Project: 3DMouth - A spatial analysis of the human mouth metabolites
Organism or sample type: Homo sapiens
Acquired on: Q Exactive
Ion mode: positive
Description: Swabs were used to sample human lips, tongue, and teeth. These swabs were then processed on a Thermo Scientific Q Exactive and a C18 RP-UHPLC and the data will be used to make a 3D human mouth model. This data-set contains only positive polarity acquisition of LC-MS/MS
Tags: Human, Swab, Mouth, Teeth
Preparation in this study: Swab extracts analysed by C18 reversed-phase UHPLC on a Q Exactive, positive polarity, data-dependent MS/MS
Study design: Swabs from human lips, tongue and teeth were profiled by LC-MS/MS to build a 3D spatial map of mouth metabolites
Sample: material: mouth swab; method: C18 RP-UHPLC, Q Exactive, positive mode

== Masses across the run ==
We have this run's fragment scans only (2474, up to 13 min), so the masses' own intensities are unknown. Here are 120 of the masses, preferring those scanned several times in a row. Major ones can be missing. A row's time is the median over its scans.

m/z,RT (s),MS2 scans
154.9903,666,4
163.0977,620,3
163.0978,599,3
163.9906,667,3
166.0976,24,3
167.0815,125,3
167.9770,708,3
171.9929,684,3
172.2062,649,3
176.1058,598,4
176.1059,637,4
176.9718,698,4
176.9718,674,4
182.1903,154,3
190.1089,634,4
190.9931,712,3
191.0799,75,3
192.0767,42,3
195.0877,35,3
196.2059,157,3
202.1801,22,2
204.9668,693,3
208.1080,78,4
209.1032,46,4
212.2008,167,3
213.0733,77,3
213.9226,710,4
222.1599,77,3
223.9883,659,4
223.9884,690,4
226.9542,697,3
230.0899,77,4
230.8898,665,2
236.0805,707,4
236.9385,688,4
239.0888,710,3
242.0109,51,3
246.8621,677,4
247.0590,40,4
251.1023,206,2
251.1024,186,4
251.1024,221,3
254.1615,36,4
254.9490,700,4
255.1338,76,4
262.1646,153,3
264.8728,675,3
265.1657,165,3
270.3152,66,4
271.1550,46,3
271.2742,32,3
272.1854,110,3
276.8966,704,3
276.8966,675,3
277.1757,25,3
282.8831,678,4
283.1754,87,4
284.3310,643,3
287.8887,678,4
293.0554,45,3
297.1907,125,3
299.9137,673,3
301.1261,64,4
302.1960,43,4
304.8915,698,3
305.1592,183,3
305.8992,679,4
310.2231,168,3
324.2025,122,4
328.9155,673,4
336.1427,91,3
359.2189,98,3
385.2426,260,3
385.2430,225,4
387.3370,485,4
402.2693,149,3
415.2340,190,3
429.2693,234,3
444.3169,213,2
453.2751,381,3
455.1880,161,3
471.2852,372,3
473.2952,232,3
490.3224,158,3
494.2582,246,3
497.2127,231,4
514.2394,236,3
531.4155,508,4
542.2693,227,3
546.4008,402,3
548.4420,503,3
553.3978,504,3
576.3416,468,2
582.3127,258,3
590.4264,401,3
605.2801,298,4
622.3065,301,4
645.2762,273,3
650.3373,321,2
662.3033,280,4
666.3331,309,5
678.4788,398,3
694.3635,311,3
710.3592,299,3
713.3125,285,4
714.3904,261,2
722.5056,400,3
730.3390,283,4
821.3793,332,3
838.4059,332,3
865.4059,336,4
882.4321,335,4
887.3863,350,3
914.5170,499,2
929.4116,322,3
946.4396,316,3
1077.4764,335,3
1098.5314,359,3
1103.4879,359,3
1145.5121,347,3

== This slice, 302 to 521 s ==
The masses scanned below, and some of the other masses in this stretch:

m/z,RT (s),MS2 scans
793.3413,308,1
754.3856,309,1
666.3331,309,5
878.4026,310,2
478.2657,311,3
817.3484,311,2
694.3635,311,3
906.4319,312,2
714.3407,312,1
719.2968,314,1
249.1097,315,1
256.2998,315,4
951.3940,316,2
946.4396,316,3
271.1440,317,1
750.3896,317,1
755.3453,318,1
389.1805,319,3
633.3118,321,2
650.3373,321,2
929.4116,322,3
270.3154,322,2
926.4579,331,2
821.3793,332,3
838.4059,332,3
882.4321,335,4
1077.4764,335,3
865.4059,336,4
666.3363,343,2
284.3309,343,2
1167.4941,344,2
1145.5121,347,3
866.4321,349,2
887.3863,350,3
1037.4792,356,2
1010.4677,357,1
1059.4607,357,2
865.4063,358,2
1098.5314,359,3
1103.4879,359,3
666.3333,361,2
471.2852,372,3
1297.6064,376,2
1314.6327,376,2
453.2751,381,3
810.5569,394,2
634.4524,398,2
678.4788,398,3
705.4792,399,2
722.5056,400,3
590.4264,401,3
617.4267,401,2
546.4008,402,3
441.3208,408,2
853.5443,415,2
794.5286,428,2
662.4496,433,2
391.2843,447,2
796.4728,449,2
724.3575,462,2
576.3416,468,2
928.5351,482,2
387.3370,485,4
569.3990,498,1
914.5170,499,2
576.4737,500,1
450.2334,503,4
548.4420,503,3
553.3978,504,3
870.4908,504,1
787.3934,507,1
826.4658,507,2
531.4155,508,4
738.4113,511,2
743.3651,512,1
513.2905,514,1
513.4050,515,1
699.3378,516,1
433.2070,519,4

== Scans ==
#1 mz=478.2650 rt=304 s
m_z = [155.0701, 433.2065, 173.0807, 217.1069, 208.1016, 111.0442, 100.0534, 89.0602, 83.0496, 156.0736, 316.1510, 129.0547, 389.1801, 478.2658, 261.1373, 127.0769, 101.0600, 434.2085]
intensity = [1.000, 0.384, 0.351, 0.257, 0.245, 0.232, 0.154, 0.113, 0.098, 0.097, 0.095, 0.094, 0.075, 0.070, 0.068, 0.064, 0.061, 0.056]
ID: Ion C22H40NO10+, likely [M+NH4]+ of C22H36O10; structure open. This scan alone may not settle the call. Confidence 0.79.
Peak assignments: 83.0496 C5H7O+ | 89.0602 C4H9O2+ | 101.0600 C5H9O2+ | 111.0442 C6H7O2+ | 127.0769 C7H11O2+ | 129.0547 C6H9O3+ | 217.1069 C10H17O5+ | 389.1801 C18H29O9+ loss of C4H11NO | 433.2065 C20H33O10+ loss of C2H7N | 478.2658 precursor

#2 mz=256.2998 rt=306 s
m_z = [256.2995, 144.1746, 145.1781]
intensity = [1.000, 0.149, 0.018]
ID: Composition C17H38N+; not identified further. Confidence 1.00.
Peak assignments: 144.1746 C9H22N+ | 256.2995 precursor

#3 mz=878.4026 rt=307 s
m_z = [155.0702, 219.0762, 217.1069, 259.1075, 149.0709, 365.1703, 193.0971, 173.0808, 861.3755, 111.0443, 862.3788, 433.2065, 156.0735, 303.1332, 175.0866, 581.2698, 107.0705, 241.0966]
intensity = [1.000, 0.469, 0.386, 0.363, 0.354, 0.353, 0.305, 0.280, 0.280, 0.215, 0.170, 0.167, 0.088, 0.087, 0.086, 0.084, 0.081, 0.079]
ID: Best ion formula, uncertain: C41H60N5O16+. Confidence 0.58.
Peak assignments: 107.0705 C4H11O3+ | 111.0443 C6H7O2+ | 149.0709 C8H9N2O+ | 193.0971 C10H13N2O2+ | 219.0762 C11H11N2O3+ | 861.3755 C41H57N4O16+ loss of NH3 | 862.3788 C40H56N5O16+ loss of CH4

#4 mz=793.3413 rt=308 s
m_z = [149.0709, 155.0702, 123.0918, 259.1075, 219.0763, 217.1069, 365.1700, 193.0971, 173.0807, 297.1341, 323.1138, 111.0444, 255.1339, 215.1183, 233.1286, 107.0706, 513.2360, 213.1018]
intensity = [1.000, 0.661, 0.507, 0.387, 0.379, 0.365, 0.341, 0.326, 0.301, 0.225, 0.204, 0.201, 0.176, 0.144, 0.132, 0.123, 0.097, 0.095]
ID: Small ions: 107.0706 C4H11O3+. No confident formula. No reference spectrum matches.

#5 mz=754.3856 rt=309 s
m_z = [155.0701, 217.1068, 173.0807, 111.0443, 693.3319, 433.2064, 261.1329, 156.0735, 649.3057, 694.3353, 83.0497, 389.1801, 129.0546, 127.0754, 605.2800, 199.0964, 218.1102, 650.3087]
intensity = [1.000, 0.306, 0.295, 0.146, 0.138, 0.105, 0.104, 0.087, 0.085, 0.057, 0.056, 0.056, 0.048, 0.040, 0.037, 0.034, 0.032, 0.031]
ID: Ion C34H60NO17+, likely [M+NH4]+ of C34H56O17; structure open. Confidence 0.84.
Peak assignments: 83.0497 C5H7O+ | 111.0443 C6H7O2+ | 129.0546 C6H9O3+ | 217.1068 C10H17O5+ | 261.1329 C12H21O6+ | 433.2064 C20H33O10+ | 649.3057 C30H49O15+ | 693.3319 C32H53O16+ loss of C2H7NO

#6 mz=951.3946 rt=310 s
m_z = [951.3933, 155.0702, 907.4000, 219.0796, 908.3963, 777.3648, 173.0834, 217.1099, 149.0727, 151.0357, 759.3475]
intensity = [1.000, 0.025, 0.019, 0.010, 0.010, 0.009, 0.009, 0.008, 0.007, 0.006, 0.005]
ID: Neutral losses: HNCO to 908.3963, CO2 to 907.4000. No confident formula. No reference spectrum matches.

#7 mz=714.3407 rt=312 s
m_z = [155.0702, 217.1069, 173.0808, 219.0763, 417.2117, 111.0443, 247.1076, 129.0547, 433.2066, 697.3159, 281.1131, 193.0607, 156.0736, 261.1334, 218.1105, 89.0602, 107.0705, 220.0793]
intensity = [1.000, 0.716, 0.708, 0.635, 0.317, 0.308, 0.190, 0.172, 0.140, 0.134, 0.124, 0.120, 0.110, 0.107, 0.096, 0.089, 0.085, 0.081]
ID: Neutral losses: NH3 to 697.3159. Small ions: 107.0705 C4H11O3+, 89.0602 C4H9O2+. No confident formula. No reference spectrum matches.

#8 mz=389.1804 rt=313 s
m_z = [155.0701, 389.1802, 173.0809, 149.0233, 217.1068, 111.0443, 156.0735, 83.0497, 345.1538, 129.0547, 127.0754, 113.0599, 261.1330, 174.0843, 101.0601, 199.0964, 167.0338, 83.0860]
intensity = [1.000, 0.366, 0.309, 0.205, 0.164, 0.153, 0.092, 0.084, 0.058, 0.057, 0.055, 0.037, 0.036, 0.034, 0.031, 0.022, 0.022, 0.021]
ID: [M+H]+ of C18H28O9; best candidate, uncertain: 1,4,7,14,17-pentaoxacyclotricosane-8,13,18,23-tetrone, O=C1CCCCC(=O)OCCOC(=O)CCCCC(=O)OCCOCCO1. Confidence 0.65.
Possible structures for C18H28O9 [M+H]+ (probability): 1,4,7,14,17-pentaoxacyclotricosane-8,13,18,23-tetrone, O=C1CCCCC(=O)OCCOC(=O)CCCCC(=O)OCCOCCO1 65% | other 35%
Peak assignments: 83.0497 C5H7O+ | 111.0443 C6H7O2+ | 127.0754 C7H11O2+ | 129.0547 C6H9O3+ | 149.0233 C8H5O3+ | 217.1068 C10H17O5+ | 345.1538 C16H25O8+ loss of C2H4O | 389.1802 precursor

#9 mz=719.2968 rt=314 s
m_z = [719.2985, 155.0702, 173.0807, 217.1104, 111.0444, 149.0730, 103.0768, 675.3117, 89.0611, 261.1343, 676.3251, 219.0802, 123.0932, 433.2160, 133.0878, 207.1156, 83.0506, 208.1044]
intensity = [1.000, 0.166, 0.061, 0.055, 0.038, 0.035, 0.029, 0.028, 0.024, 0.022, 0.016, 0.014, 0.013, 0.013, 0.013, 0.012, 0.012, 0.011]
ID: Neutral losses: CO2 to 675.3117. Small ions: 123.0932 C7H11N2+, 89.0611 C4H9O2+. No confident formula. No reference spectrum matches.

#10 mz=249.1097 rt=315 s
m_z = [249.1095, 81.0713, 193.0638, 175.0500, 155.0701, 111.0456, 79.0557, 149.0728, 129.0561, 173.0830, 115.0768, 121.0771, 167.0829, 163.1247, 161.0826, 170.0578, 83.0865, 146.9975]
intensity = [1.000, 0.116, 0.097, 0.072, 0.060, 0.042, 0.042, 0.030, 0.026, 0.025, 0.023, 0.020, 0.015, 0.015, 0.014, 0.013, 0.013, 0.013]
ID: Ion C12H18NaO4+, likely [M+Na]+ of C12H18O4; structure open. Confidence 0.90.
Peak assignments: 79.0557 C6H7+ | 81.0713 C6H9+ | 83.0865 C6H11+ | 111.0456 C6H7O2+ | 115.0768 C6H11O2+ | 129.0561 C6H9O3+ | 161.0826 C7H13O4+ loss of C5H5Na | 249.1095 precursor

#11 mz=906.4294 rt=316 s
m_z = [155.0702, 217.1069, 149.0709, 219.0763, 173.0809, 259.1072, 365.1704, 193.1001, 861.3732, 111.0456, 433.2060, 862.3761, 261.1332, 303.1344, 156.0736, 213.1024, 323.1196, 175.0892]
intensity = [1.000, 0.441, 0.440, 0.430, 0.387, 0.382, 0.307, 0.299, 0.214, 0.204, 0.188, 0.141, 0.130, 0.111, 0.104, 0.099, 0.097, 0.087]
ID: Neutral losses: C2H7N to 861.3732. No confident formula. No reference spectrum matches.

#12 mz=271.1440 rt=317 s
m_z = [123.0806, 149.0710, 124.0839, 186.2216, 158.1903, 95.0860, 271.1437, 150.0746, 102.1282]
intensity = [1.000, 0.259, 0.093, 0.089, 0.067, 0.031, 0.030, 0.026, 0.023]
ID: Ion C16H19N2O2+, likely [M+H]+ of C16H18N2O2; structure open. Confidence 0.80.
Peak assignments: 123.0806 C8H11O+ | 149.0710 C8H9N2O+ | 271.1437 precursor

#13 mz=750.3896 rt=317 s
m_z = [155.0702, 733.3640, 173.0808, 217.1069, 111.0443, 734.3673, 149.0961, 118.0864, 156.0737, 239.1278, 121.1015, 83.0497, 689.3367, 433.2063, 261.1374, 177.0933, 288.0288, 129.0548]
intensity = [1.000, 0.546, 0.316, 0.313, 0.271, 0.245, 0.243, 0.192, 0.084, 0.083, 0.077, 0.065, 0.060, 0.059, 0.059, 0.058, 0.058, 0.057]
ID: Neutral losses: NH3 to 733.3640. Small ions: 118.0864 C5H12NO2+. Tentative formulas, best first: C48H52N3O5+, score 0.16. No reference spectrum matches.

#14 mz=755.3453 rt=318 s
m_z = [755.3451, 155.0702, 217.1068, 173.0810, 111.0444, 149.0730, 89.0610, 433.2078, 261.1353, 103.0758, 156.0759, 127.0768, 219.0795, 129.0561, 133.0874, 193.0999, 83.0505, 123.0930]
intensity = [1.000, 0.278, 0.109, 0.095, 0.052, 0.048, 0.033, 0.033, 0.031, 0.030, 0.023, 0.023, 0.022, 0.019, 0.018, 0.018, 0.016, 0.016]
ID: Best ion formula, uncertain: C35H56NaO16+. This spectrum alone may not be enough to confirm it. Confidence 0.54.
Peak assignments: 83.0505 C5H7O+ | 89.0610 C4H9O2+ | 103.0758 C5H11O2+ | 111.0444 C6H7O2+ | 127.0768 C7H11O2+ | 129.0561 C6H9O3+ | 261.1353 C12H21O6+ | 755.3451 precursor

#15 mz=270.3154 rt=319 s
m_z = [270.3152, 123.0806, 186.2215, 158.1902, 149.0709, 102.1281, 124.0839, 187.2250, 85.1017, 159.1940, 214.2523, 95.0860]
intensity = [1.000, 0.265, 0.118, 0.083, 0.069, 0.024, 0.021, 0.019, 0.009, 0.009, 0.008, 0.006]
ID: Composition C18H40N+; not identified further.

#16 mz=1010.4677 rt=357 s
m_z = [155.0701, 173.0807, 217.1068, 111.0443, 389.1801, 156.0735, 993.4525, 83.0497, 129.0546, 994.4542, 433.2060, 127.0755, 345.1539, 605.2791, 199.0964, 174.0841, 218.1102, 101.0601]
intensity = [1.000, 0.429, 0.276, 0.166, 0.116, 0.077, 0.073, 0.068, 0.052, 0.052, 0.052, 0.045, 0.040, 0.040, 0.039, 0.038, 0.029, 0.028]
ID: Best ion formula, uncertain: C46H76NO23+. Confidence 0.58.
Peak assignments: 83.0497 C5H7O+ | 111.0443 C6H7O2+ | 127.0755 C7H11O2+ | 129.0546 C6H9O3+ | 217.1068 C10H17O5+ | 345.1539 C16H25O8+ | 993.4525 C46H73O23+ loss of NH3 | 994.4542 C45H72NO23+ loss of CH4

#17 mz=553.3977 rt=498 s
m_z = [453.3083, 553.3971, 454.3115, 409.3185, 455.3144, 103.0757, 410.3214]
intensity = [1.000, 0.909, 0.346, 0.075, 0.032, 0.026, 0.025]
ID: Ion C32H54N2NaO4+, likely [M+Na]+ of C32H54N2O4; structure open. Another ion of the same compound would help confirm this. Confidence 0.84.
Peak assignments: 453.3083 C26H42N2NaO3+ | 553.3971 precursor

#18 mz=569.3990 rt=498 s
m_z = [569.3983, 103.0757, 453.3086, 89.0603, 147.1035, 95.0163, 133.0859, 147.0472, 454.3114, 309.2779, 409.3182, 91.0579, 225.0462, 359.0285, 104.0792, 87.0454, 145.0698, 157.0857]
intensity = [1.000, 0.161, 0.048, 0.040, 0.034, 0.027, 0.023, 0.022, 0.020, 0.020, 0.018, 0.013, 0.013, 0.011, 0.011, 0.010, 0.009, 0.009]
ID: Best ion formula, uncertain: C32H54N2NaO5+. Another ion of the same compound would help confirm this. Confidence 0.59.
Peak assignments: 87.0454 C4H7O2+ | 103.0757 C5H11O2+ | 147.1035 C7H15O3+ | 409.3182 C25H42N2NaO+ | 453.3086 C26H42N2NaO3+ | 569.3983 precursor

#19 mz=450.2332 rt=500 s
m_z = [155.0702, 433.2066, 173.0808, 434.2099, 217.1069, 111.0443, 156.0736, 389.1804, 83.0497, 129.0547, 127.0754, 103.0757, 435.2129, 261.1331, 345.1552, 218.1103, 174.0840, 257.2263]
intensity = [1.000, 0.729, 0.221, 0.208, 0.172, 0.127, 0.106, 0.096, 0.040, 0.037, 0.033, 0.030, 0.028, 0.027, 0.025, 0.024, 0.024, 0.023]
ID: [M+NH4]+ of C20H32O10, probably 1,4,7,14,17,20-hexaoxacyclohexacosane-8,13,21,26-tetrone, O=C1CCCCC(=O)OCCOCCOC(=O)CCCCC(=O)OCCOCCO1. Confidence 0.74. Likely class: Carboxylic acids and derivatives.
Possible structures for C20H32O10 [M+NH4]+ (probability): 1,4,7,14,17,20-hexaoxacyclohexacosane-8,13,21,26-tetrone, O=C1CCCCC(=O)OCCOCCOC(=O)CCCCC(=O)OCCOCCO1 74% | other 26%
Peak assignments: 83.0497 C5H7O+ | 111.0443 C6H7O2+ | 217.1069 C10H17O5+ | 389.1804 C18H29O9+ loss of C2H7NO | 433.2066 C20H33O10+ loss of NH3

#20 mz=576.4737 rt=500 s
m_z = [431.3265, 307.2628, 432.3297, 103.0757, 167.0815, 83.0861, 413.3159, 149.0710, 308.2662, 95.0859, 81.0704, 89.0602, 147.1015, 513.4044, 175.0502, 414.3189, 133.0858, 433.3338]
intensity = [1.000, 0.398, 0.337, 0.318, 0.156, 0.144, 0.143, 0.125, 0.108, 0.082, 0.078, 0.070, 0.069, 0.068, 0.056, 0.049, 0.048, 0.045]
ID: Small ions: 89.0602 C4H9O2+, 83.0861 C6H11+. No confident formula. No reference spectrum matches.

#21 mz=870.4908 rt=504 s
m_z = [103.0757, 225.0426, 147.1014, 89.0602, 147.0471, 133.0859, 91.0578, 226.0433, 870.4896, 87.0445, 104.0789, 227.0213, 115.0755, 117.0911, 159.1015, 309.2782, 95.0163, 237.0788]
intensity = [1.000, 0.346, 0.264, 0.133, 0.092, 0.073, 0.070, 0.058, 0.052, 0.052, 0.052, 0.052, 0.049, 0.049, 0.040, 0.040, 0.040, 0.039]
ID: Small ions: 89.0602 C4H9O2+, 87.0445 C4H7O2+. No confident formula. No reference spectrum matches.

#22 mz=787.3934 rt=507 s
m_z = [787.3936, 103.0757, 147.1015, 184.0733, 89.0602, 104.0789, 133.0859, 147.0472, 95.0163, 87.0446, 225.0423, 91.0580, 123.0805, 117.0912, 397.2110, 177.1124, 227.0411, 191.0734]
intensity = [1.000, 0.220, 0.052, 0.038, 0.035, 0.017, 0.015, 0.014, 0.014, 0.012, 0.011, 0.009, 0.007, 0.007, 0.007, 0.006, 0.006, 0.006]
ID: Small ions: 89.0602 C4H9O2+, 87.0446 C4H7O2+. Often a marker: 89.0602 (polyethylene glycol unit); isomers are possible. No confident formula. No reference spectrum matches.

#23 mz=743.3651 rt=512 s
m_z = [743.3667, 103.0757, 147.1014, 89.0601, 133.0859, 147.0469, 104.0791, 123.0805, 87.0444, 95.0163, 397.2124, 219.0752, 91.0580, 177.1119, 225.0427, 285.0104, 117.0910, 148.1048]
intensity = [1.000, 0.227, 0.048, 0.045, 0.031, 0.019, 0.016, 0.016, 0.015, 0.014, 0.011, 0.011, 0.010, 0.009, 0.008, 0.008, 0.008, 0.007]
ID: Small ions: 89.0601 C4H9O2+, 87.0444 C4H7O2+. Often a marker: 89.0601 (polyethylene glycol unit); isomers are possible. No confident formula. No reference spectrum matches.

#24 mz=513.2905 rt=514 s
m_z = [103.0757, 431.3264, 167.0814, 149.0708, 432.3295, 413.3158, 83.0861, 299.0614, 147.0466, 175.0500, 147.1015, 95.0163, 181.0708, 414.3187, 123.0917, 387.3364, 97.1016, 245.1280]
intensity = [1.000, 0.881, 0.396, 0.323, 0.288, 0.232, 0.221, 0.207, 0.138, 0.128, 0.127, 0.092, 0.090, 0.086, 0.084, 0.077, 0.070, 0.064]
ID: Best ion formula, uncertain: C23H45O12+. This spectrum alone may not be enough to confirm it. Much of the strong signal is not assigned to this ion.

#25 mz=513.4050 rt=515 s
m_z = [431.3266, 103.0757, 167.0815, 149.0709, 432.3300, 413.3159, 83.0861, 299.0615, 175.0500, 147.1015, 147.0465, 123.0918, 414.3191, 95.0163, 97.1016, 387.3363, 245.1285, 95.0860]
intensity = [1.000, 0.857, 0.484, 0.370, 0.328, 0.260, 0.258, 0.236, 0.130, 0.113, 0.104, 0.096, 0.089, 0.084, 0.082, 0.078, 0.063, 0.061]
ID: Best ion formula, uncertain: C32H53N2O3+. Confidence 0.60.
Peak assignments: 83.0861 C6H11+ | 95.0860 C7H11+ | 97.1016 C7H13+ | 103.0757 C5H11O2+ | 123.0918 C7H11N2+ | 147.1015 C7H15O3+ | 149.0709 C8H9N2O+ | 167.0815 C8H11N2O2+ | 175.0500 C9H7N2O2+ | 245.1285 C14H17N2O2+ | 387.3363 C25H43N2O+ | 413.3159 C26H41N2O2+ | 431.3266 C26H43N2O3+ loss of C6H10

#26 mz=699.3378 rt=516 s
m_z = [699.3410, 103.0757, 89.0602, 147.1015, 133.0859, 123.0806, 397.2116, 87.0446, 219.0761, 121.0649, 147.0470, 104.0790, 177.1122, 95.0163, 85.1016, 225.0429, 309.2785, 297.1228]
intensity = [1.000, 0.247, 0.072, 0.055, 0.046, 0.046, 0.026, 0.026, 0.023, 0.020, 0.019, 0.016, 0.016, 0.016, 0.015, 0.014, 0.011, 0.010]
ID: Small ions: 89.0602 C4H9O2+, 87.0446 C4H7O2+, 85.1016 C6H13+. Often a marker: 89.0602 (polyethylene glycol unit); isomers are possible. No confident formula. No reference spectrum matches.

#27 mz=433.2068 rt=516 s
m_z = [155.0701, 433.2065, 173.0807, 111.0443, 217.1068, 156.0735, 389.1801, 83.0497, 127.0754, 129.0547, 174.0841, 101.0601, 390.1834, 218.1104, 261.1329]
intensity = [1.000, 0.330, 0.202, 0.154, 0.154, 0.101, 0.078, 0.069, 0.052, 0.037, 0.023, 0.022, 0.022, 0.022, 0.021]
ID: [M+H]+ of C20H32O10; best candidate, uncertain: 1,4,7,14,17,20-hexaoxacyclohexacosane-8,13,21,26-tetrone, O=C1CCCCC(=O)OCCOCCOC(=O)CCCCC(=O)OCCOCCO1. Confidence 0.67. Likely class: Carboxylic acids and derivatives.
Possible structures for C20H32O10 [M+H]+ (probability): 1,4,7,14,17,20-hexaoxacyclohexacosane-8,13,21,26-tetrone, O=C1CCCCC(=O)OCCOCCOC(=O)CCCCC(=O)OCCOCCO1 67% | other 33%
Peak assignments: 83.0497 C5H7O+ | 111.0443 C6H7O2+ | 127.0754 C7H11O2+ | 217.1068 C10H17O5+ | 389.1801 C18H29O9+ loss of C2H4O | 433.2065 precursor

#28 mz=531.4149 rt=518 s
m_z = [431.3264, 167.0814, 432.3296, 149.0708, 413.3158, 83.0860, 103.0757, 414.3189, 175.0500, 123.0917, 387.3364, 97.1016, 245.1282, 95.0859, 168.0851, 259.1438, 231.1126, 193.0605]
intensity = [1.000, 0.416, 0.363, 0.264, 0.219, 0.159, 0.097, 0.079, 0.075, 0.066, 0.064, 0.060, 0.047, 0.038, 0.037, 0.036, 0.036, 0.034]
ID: This mass peaks at the same time as that of scan 17, and the two masses fit one molecule, C32H54N2O4, as [M+Na]+ there and [M+H]+ here. So this ion is probably C32H55N2O4+.
Peak assignments: 83.0860 C6H11+ | 97.1016 C7H13+ | 103.0757 C5H11O2+ | 123.0917 C7H11N2+ | 149.0708 C8H9N2O+ | 167.0814 C8H11N2O2+ | 175.0500 C9H7N2O2+ | 245.1282 C14H17N2O2+ | 387.3364 C25H43N2O+ | 413.3158 C26H41N2O2+ | 431.3264 C26H43N2O3+

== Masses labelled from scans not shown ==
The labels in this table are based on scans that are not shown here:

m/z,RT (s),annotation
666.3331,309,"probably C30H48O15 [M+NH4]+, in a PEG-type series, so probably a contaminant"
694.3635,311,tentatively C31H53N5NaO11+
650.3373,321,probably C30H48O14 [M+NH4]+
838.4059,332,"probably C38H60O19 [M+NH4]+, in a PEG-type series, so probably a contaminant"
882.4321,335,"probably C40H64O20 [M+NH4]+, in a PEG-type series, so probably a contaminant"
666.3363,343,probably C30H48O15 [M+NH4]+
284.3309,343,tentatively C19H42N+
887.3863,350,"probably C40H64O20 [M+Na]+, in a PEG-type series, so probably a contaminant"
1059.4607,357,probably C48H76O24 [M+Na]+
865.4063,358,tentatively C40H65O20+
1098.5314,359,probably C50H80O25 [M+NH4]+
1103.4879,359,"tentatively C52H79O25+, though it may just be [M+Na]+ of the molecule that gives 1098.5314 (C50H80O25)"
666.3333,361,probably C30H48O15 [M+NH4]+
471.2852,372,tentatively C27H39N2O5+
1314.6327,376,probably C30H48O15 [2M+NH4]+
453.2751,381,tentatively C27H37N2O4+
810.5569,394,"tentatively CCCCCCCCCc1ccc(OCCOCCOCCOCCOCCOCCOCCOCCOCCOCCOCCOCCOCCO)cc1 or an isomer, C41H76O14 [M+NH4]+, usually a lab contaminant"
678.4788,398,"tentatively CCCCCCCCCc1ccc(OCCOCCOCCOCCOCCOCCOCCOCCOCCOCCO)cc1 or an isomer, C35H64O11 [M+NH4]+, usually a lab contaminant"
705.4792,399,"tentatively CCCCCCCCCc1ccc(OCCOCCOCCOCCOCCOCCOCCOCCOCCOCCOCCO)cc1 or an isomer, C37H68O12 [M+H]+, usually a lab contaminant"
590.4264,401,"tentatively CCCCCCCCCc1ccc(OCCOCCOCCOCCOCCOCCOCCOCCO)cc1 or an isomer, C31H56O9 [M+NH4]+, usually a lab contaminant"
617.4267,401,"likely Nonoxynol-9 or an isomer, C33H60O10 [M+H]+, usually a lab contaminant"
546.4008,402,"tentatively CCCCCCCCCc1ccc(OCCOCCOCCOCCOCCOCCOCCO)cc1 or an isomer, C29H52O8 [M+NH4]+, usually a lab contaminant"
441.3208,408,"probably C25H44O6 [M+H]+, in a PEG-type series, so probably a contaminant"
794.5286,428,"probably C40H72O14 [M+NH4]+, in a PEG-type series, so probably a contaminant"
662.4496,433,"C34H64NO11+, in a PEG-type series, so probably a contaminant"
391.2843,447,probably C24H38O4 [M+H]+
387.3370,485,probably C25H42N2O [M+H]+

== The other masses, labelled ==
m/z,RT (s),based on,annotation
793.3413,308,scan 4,unknown
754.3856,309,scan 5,"probably C34H56O17 [M+NH4]+, in a PEG-type series, so probably a contaminant"
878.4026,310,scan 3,tentatively C41H60N5O16+
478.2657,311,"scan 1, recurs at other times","probably C22H36O10 [M+NH4]+ (perhaps background, or a peak's tail)"
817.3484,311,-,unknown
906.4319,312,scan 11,unknown
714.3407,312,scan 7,unknown
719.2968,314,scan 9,unknown
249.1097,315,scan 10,probably C12H18O4 [M+Na]+
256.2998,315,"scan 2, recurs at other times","C17H38N+ (perhaps background, or a peak's tail)"
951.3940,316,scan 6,unknown
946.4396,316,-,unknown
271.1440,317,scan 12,probably C16H18N2O2 [M+H]+
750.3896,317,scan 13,unknown
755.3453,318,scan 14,tentatively C35H56NaO16+
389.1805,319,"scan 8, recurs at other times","tentatively 1,4,7,14,17-pentaoxacyclotricosane-8,13,18,23-tetrone, C18H28O9 [M+H]+, usually a lab contaminant (perhaps background, or a peak's tail)"
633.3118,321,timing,probably [M+H]+ of the molecule that gives 650.3373 (C30H48O14)
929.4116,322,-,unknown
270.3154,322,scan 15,probably C18H40N+
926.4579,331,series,"probably a PEG-type polymer or detergent, one of a series with steps of C2H4O"
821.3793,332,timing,"probably [M+H]+ of the molecule that gives 838.4059 (C38H60O19), in a PEG-type series, so probably a contaminant"
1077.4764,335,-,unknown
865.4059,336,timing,"probably [M+H]+ of the molecule that gives 882.4321 (C40H64O20), in a PEG-type series, so probably a contaminant"
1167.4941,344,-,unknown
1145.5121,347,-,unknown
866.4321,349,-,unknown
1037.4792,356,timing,probably [M+H]+ of the molecule that gives 1059.4607 (C48H76O24)
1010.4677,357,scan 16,tentatively C46H76NO23+
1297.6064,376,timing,probably [2M+H]+ of the molecule that gives 1314.6327 (C30H48O15)
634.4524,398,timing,"probably [M+NH4]+ of the molecule that gives 617.4267 (likely Nonoxynol-9 or an isomer), usually a lab contaminant"
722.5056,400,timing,"probably [M+NH4]+ of the molecule that gives 705.4792 (C37H68O12), usually a lab contaminant"
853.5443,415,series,"probably a PEG-type polymer or detergent, one of a series with steps of C2H4O"
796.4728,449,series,"probably a PEG-type polymer or detergent, one of a series with steps of C2H4O"
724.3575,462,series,"probably a PEG-type polymer or detergent, one of a series with steps of C2H4O"
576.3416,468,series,"probably a PEG-type polymer or detergent, one of a series with steps of C2H4O"
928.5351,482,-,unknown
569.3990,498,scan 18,tentatively C32H54N2NaO5+
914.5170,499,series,"probably a PEG-type polymer or detergent, one of a series with steps of C2H4O"
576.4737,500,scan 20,unknown
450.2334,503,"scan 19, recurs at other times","likely 1,4,7,14,17,20-hexaoxacyclohexacosane-8,13,21,26-tetrone, C20H32O10 [M+NH4]+, usually a lab contaminant (perhaps background, or a peak's tail)"
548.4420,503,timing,probably [M+NH4]+ of the molecule that gives 531.4155 (C32H54N2O4)
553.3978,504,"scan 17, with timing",probably [M+Na]+ of the molecule that gives 531.4155 (C32H54N2O4)
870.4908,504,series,"probably a PEG-type polymer or detergent, one of a series with steps of C2H4O"
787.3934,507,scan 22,unknown
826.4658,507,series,"probably a PEG-type polymer or detergent, one of a series with steps of C2H4O"
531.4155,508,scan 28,probably C32H54N2O4 [M+H]+
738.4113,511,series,"probably a PEG-type polymer or detergent, one of a series with steps of C2H4O"
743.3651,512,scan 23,unknown
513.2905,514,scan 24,tentatively C23H45O12+ (the spectrum may be mixed)
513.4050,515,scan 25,tentatively C32H53N2O3+
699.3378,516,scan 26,unknown
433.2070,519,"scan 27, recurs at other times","tentatively 1,4,7,14,17,20-hexaoxacyclohexacosane-8,13,21,26-tetrone, C20H32O10 [M+H]+, usually a lab contaminant (perhaps background, or a peak's tail)"

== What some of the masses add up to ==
- At 321 s, 2 masses probably come from one molecule, C30H48O14: 650.3373 [M+NH4]+ and 633.3118 [M+H]+.
- At 332 s, 2 masses probably come from one molecule, C38H60O19, in a PEG-type series, so probably a contaminant: 838.4059 [M+NH4]+ and 821.3793 [M+H]+.
- At 335 s, 2 masses probably come from one molecule, C40H64O20, in a PEG-type series, so probably a contaminant: 882.4321 [M+NH4]+ and 865.4059 [M+H]+.
- At 357 s, 2 masses probably come from one molecule, C48H76O24: 1059.4607 [M+Na]+ and 1037.4792 [M+H]+.
- At 376 s, 2 masses probably come from one molecule, C30H48O15: 1314.6327 [2M+NH4]+ and 1297.6064 [2M+H]+.
- At 399 s, 2 masses probably come from one molecule, tentatively CCCCCCCCCc1ccc(OCCOCCOCCOCCOCCOCCOCCOCCOCCOCCOCCO)cc1 or an isomer (C37H68O12), usually a lab contaminant: 705.4792 [M+H]+ and 722.5056 [M+NH4]+.
- At 401 s, 2 masses probably come from one molecule, likely Nonoxynol-9 or an isomer (C33H60O10), usually a lab contaminant: 617.4267 [M+H]+ and 634.4524 [M+NH4]+.
- At 508 s, 3 masses probably come from one molecule, C32H54N2O4: 531.4155 [M+H]+, 553.3978 [M+Na]+ and 548.4420 [M+NH4]+.